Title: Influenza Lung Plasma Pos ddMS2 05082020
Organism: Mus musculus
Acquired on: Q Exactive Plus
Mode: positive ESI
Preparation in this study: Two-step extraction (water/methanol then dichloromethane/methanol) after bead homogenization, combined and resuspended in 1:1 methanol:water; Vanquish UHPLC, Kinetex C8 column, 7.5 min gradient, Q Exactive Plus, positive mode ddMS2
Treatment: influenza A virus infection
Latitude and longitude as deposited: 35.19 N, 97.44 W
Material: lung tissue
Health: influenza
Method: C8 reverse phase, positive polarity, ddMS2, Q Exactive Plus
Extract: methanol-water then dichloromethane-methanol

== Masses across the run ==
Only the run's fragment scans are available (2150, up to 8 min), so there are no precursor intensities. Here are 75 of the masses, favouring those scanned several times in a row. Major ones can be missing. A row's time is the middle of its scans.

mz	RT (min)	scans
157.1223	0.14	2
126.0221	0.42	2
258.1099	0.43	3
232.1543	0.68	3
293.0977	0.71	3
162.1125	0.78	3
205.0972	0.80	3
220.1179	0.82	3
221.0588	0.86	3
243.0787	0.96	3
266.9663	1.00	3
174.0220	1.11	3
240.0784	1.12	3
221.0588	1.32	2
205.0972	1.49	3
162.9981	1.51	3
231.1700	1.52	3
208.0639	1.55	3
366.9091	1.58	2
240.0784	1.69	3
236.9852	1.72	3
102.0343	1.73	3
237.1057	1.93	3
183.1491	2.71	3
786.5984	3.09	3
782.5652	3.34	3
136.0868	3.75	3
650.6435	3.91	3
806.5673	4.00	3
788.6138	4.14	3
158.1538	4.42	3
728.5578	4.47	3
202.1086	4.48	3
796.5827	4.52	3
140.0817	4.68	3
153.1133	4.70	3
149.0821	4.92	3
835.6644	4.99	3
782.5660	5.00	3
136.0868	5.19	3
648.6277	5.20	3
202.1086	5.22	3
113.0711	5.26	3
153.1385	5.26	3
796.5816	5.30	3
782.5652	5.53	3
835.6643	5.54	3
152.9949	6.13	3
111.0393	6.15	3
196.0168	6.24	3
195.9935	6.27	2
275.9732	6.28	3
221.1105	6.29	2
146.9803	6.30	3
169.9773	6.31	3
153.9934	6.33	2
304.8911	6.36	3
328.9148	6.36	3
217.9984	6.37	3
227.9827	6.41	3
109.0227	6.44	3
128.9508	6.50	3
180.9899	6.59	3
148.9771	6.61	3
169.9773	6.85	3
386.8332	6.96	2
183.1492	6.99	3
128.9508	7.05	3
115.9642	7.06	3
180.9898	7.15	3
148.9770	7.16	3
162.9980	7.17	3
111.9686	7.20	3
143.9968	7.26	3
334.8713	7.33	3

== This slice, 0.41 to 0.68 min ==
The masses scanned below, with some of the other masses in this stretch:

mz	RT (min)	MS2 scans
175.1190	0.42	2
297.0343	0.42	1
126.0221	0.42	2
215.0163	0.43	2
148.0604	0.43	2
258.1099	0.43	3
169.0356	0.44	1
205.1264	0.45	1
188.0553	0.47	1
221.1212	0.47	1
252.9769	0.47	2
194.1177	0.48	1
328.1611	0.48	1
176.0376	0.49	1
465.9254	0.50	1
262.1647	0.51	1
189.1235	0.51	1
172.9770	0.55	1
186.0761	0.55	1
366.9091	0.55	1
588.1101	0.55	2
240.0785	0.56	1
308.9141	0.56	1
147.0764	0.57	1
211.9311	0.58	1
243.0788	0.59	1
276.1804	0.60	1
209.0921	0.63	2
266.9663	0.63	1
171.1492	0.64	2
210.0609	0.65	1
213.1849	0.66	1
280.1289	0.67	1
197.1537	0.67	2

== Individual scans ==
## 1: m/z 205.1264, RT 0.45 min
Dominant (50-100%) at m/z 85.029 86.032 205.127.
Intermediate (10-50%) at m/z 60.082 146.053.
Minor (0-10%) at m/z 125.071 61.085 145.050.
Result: Ion formula C9H18NO4+; adduct and structure open. What was isolated is the M+1 isotope of that ion.

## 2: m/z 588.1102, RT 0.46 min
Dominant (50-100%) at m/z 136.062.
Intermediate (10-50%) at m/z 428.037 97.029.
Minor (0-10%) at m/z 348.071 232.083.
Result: Likely CCOC1OC(COP(=O)(O)OP(=O)(O)OCC2OC(n3cnc4c(N)ncnc43)C(O)C2O)C(O)C1O or a close isomer (C17H27N5O14P2, [M+H]+). Likely class: Purine nucleotides.
Fragment ions:
97.029 = C5H5O2+

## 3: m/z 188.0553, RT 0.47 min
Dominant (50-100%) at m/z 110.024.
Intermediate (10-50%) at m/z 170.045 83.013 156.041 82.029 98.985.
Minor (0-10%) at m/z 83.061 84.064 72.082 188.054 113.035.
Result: Ion formula C7H10NO5+; adduct and structure open.
Structure candidates for C7H9NO5 [M+H]+, most likely first:
2-[(4-methoxy-4-oxobut-2-enoyl)amino]acetic acid, COC(=O)C=CC(=O)NCC(=O)O (in silico), p=0.10
other, p=0.90
Fragment ions:
188.054 = precursor
170.045 = C7H8NO4+ loss of H2O
110.024 = C5H4NO2+ loss of C2H6O3
83.013 = C4H3O2+
82.029 = C4H4NO+
72.082 = C4H10N+

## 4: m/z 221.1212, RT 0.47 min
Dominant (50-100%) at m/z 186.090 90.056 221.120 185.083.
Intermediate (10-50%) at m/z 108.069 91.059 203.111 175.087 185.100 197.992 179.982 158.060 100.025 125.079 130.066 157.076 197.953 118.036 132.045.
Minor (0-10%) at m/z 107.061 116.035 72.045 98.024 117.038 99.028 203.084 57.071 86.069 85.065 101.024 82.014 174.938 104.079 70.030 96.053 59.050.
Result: Ion formula C9H18NO5+; adduct and structure open. What was isolated is the M+1 isotope of that ion.

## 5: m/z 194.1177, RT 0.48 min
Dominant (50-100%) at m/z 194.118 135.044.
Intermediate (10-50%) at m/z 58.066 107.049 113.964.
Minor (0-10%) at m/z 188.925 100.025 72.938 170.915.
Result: Likely formula C11H16NO2 ([M]+, ion C11H16NO2+).
Structure candidates for C11H16NO2 [M]+, most likely first:
(4-carboxyphenyl)methyl-trimethylazanium, C[N+](C)(C)Cc1ccc(C(=O)O)cc1, p=0.57
(3-carboxyphenyl)methyl-trimethylazanium, C[N+](C)(C)Cc1cccc(C(=O)O)c1, p=0.06
other, p=0.37
Fragment ions:
194.118 = precursor
135.044 = C8H7O2+ loss of C3H9N
107.049 = C7H7O+ loss of C4H9NO
58.066 = C3H8N+

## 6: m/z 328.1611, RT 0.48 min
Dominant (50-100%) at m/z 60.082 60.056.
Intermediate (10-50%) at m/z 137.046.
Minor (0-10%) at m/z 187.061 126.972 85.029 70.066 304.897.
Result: Low-mass fragments fit 85.029 C4H5O2+, 70.066 C4H8N+, 60.082 C3H10N+.

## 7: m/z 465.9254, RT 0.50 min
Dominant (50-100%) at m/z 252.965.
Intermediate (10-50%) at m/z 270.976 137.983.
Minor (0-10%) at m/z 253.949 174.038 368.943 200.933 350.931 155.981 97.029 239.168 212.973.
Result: Reads as inorganic or metal-containing ion.

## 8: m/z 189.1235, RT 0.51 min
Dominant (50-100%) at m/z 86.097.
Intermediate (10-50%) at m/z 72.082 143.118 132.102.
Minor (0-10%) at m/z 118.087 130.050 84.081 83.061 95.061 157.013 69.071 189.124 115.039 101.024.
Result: Likely formula C8H16N2O3 ([M+H]+, ion C8H17N2O3+).
Structure candidates for C8H16N2O3 [M+H]+, most likely first:
Gly-Ile, CCC(C)C(NC(=O)CN)C(=O)O, p=0.14
Gly-Leu, CC(C)CC(NC(=O)CN)C(=O)O, p=0.07
other, p=0.79
Fragment ions:
189.124 = precursor
143.118 = C7H15N2O+ loss of CH2O2
132.102 = C6H14NO2+ loss of C2H3NO
130.050 = C5H8NO3+ loss of C3H9N
118.087 = C5H12NO2+ loss of C3H5NO
115.039 = C5H7O3+ loss of C3H10N2
101.024 = C4H5O3+ loss of C4H12N2
95.061 = C5H7N2+
86.097 = C5H12N+
84.081 = C5H10N+
83.061 = C4H7N2+
72.082 = C4H10N+
69.071 = C5H9+

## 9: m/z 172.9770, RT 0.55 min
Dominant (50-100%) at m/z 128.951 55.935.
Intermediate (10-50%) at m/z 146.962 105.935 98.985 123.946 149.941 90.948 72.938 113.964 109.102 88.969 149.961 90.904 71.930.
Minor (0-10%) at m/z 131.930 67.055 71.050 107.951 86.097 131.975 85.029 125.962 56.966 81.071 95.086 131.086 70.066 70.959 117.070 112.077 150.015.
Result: Reads as inorganic or metal-containing ion.

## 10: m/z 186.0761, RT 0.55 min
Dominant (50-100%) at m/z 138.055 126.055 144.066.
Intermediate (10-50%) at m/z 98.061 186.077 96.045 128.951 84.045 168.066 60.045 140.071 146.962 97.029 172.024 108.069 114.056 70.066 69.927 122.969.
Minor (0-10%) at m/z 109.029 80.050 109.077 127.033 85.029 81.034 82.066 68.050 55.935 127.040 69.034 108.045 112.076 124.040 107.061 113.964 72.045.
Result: Ion formula C8H12NO4+; adduct and structure open.
Fragment ions:
186.077 = precursor
168.066 = C8H10NO3+ loss of H2O
144.066 = C6H10NO3+ loss of C2H2O
140.071 = C7H10NO2+ loss of CH2O2
138.055 = C7H8NO2+ loss of CH4O2
127.040 = C6H7O3+ loss of C2H5NO
126.055 = C6H8NO2+ loss of C2H4O2
124.040 = C6H6NO2+ loss of C2H6O2
114.056 = C5H8NO2+ loss of C3H4O2
112.076 = C6H10NO+ loss of C2H2O3
109.029 = C6H5O2+ loss of C2H7NO2
108.045 = C6H6NO+ loss of C2H6O3
98.061 = C5H8NO+ loss of C3H4O3
97.029 = C5H5O2+ loss of C3H7NO2
96.045 = C5H6NO+ loss of C3H6O3
85.029 = C4H5O2+
84.045 = C4H6NO+
82.066 = C5H8N+
81.034 = C5H5O+
80.050 = C5H6N+
72.045 = C3H6NO+
70.066 = C4H8N+
69.034 = C4H5O+
68.050 = C4H6N+
60.045 = C2H6NO+

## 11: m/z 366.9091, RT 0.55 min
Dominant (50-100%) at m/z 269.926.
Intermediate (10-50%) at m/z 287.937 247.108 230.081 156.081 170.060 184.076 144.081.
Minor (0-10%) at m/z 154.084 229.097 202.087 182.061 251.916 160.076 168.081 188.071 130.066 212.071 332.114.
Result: Low-mass fragments fit 156.081 C11H10N+, 144.081 C10H10N+.

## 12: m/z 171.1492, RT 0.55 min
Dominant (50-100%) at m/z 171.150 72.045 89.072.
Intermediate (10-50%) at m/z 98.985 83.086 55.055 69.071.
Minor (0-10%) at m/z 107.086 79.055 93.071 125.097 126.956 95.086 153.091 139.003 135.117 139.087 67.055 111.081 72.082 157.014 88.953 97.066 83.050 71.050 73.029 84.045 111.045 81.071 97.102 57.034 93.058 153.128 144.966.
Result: Tentatively 3-Cyclohexyl-1,1-dimethylurea, CN(C)C(=O)NC1CCCCC1 (C9H18N2O, [M+H]+).
Structure candidates for C9H18N2O [M+H]+, most likely first:
3-Cyclohexyl-1,1-dimethylurea, CN(C)C(=O)NC1CCCCC1, p=0.55
other, p=0.45
Fragment ions:
171.150 = precursor
125.097 = C8H13O+ loss of CH6N2
111.081 = C7H11O+ loss of C2H8N2
107.086 = C8H11+
97.102 = C7H13+ loss of C2H6N2O
97.066 = C6H9O+ loss of C3H10N2
95.086 = C7H11+ loss of C2H8N2O
93.071 = C7H9+
89.072 = C3H9N2O+ loss of C6H10
84.045 = C4H6NO+ loss of C5H13N
83.086 = C6H11+ loss of C3H8N2O
83.050 = C5H7O+ loss of C4H12N2
81.071 = C6H9+ loss of C3H10N2O
79.055 = C6H7+
72.082 = C4H10N+ loss of C5H9NO
72.045 = C3H6NO+ loss of C6H13N
71.050 = C4H7O+
69.071 = C5H9+
67.055 = C5H7+
57.034 = C3H5O+
55.055 = C4H7+

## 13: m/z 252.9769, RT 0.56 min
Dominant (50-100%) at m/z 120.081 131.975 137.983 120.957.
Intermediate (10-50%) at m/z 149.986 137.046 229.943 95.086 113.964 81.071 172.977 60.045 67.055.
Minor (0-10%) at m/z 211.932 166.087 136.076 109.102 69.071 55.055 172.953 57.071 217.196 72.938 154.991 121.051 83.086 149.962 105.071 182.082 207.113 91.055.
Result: Not annotated.

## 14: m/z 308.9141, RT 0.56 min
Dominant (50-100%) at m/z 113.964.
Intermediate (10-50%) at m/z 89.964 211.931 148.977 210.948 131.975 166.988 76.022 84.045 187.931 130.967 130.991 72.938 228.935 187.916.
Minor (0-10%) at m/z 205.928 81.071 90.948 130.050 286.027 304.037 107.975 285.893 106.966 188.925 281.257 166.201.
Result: Reads as inorganic or metal-containing ion.

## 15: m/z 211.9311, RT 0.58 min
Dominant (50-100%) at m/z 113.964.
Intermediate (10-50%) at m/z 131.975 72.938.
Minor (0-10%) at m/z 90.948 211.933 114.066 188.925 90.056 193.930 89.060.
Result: Reads as inorganic or metal-containing ion.

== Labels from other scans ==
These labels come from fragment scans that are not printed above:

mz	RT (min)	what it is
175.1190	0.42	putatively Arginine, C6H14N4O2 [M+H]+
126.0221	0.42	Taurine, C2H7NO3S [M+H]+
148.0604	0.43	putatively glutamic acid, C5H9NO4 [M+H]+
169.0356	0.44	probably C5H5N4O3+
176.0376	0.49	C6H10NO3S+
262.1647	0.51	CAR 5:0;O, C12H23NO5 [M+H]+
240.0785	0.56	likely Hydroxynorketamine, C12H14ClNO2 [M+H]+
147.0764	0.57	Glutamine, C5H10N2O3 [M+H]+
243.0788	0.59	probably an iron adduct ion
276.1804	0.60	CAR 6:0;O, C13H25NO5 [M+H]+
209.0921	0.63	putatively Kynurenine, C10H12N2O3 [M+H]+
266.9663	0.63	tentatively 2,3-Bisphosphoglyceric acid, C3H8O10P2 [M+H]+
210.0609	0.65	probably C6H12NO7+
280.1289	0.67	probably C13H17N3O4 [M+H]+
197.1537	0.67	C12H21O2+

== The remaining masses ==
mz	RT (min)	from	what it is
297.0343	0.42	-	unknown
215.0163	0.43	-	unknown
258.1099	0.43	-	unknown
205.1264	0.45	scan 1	perhaps an isotope peak of C9H18NO4+
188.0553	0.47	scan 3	C7H10NO5+
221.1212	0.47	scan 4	perhaps an isotope peak of C9H18NO5+
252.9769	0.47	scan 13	unknown
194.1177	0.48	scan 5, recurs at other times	probably C11H16NO2 [M]+ (perhaps background, or a peak's tail)
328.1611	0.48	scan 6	unknown
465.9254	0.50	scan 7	probably an inorganic or metal-containing ion
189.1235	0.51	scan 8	probably C8H16N2O3 [M+H]+
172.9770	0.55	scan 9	probably an inorganic or metal-containing ion
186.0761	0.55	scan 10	C8H12NO4+
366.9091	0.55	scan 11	unknown
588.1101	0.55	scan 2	likely CCOC1OC(COP(=O)(O)OP(=O)(O)OCC2OC(n3cnc4c(N)ncnc43)C(O)C2O)C(O)C1O or an isomer, C17H27N5O14P2 [M+H]+
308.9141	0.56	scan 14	probably an inorganic or metal-containing ion
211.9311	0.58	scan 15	probably an inorganic or metal-containing ion
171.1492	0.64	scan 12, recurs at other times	tentatively 3-Cyclohexyl-1,1-dimethylurea, C9H18N2O [M+H]+ (perhaps background, or a peak's tail)
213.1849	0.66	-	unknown